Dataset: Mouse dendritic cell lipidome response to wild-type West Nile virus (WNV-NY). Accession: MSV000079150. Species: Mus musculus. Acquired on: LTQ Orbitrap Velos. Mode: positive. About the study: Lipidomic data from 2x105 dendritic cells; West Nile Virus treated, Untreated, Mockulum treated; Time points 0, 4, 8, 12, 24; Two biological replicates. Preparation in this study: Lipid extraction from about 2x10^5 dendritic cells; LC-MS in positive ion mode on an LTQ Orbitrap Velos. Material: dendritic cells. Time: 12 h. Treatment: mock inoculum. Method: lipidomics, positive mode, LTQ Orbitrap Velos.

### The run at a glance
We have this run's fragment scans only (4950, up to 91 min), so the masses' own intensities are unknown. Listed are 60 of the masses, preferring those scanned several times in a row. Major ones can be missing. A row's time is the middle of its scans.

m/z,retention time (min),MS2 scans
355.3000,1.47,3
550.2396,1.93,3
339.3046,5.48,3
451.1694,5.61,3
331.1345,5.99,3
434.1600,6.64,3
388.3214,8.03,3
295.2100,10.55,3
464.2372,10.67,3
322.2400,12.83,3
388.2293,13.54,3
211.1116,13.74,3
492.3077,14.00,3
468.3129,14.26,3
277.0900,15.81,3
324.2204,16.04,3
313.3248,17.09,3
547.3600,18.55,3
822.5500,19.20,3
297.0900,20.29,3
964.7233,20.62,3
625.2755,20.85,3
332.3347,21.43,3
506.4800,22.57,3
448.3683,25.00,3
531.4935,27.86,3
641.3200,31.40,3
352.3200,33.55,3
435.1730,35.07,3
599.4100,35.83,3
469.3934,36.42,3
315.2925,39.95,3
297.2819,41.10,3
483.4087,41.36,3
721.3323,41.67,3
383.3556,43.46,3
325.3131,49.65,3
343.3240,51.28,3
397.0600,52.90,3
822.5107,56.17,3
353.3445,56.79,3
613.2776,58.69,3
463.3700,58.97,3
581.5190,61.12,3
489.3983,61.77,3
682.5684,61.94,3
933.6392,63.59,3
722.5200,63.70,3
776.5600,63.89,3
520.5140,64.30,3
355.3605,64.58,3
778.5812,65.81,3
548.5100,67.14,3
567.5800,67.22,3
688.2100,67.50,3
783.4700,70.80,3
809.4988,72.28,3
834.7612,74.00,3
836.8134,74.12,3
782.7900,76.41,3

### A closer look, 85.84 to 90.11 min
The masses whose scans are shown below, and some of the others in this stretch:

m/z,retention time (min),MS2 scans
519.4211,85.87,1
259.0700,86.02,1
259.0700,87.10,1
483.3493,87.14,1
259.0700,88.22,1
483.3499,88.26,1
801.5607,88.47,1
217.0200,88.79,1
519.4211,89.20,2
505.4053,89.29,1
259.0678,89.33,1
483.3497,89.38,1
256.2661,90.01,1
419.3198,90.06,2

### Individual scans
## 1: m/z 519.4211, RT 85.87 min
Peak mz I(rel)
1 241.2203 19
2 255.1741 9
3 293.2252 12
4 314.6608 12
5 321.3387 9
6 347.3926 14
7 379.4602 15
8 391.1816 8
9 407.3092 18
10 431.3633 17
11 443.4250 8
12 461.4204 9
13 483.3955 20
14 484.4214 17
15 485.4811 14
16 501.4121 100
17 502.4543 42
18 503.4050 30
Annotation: Best ion formula, uncertain: C31H55N2O4+.

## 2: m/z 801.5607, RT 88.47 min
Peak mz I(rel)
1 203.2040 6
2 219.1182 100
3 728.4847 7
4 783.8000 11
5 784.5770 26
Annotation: Best ion formula, uncertain: C48H73N4O6+. This ion alone may not settle the call.
Peak formulas, by exact mass: 219.1182 C17H15+

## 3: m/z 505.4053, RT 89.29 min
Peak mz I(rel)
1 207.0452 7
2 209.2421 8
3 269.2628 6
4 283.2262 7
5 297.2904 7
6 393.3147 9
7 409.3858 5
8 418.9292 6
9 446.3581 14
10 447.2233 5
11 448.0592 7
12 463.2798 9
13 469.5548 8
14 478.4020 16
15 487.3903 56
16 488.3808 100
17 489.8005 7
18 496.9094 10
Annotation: Best ion formula, uncertain: C30H53N2O4+.

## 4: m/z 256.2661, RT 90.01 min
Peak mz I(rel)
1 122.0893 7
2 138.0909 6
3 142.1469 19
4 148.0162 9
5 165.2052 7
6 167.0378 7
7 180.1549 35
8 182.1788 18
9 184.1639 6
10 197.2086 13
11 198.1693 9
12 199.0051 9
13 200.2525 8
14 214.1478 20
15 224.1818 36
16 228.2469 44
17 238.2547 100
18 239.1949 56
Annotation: Best ion formula, uncertain: C16H34NO+. Some main peaks are unassigned, so the spectrum may be mixed.

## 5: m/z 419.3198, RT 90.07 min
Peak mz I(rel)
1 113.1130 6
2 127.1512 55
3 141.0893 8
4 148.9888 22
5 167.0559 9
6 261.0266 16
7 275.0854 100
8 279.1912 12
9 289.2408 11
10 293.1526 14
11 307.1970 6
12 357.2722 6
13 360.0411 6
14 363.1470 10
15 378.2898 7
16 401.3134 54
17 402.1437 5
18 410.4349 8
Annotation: Best ion formula, uncertain: C26H43O4+. Some main peaks are unassigned, so the spectrum may be mixed.

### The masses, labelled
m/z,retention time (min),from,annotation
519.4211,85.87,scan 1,tentatively C31H55N2O4+
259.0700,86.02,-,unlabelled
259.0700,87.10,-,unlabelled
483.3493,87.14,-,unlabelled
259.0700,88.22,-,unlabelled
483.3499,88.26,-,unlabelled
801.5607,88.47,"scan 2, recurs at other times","tentatively C48H73N4O6+ (perhaps background, or a peak's tail)"
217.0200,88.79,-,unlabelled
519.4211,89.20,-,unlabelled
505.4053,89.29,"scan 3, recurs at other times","tentatively C30H53N2O4+ (perhaps background, or a peak's tail)"
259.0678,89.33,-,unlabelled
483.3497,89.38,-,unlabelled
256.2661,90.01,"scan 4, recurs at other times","tentatively C16H34NO+ (the spectrum may be mixed) (perhaps background, or a peak's tail)"
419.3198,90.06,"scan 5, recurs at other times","tentatively C26H43O4+ (the spectrum may be mixed) (perhaps background, or a peak's tail)"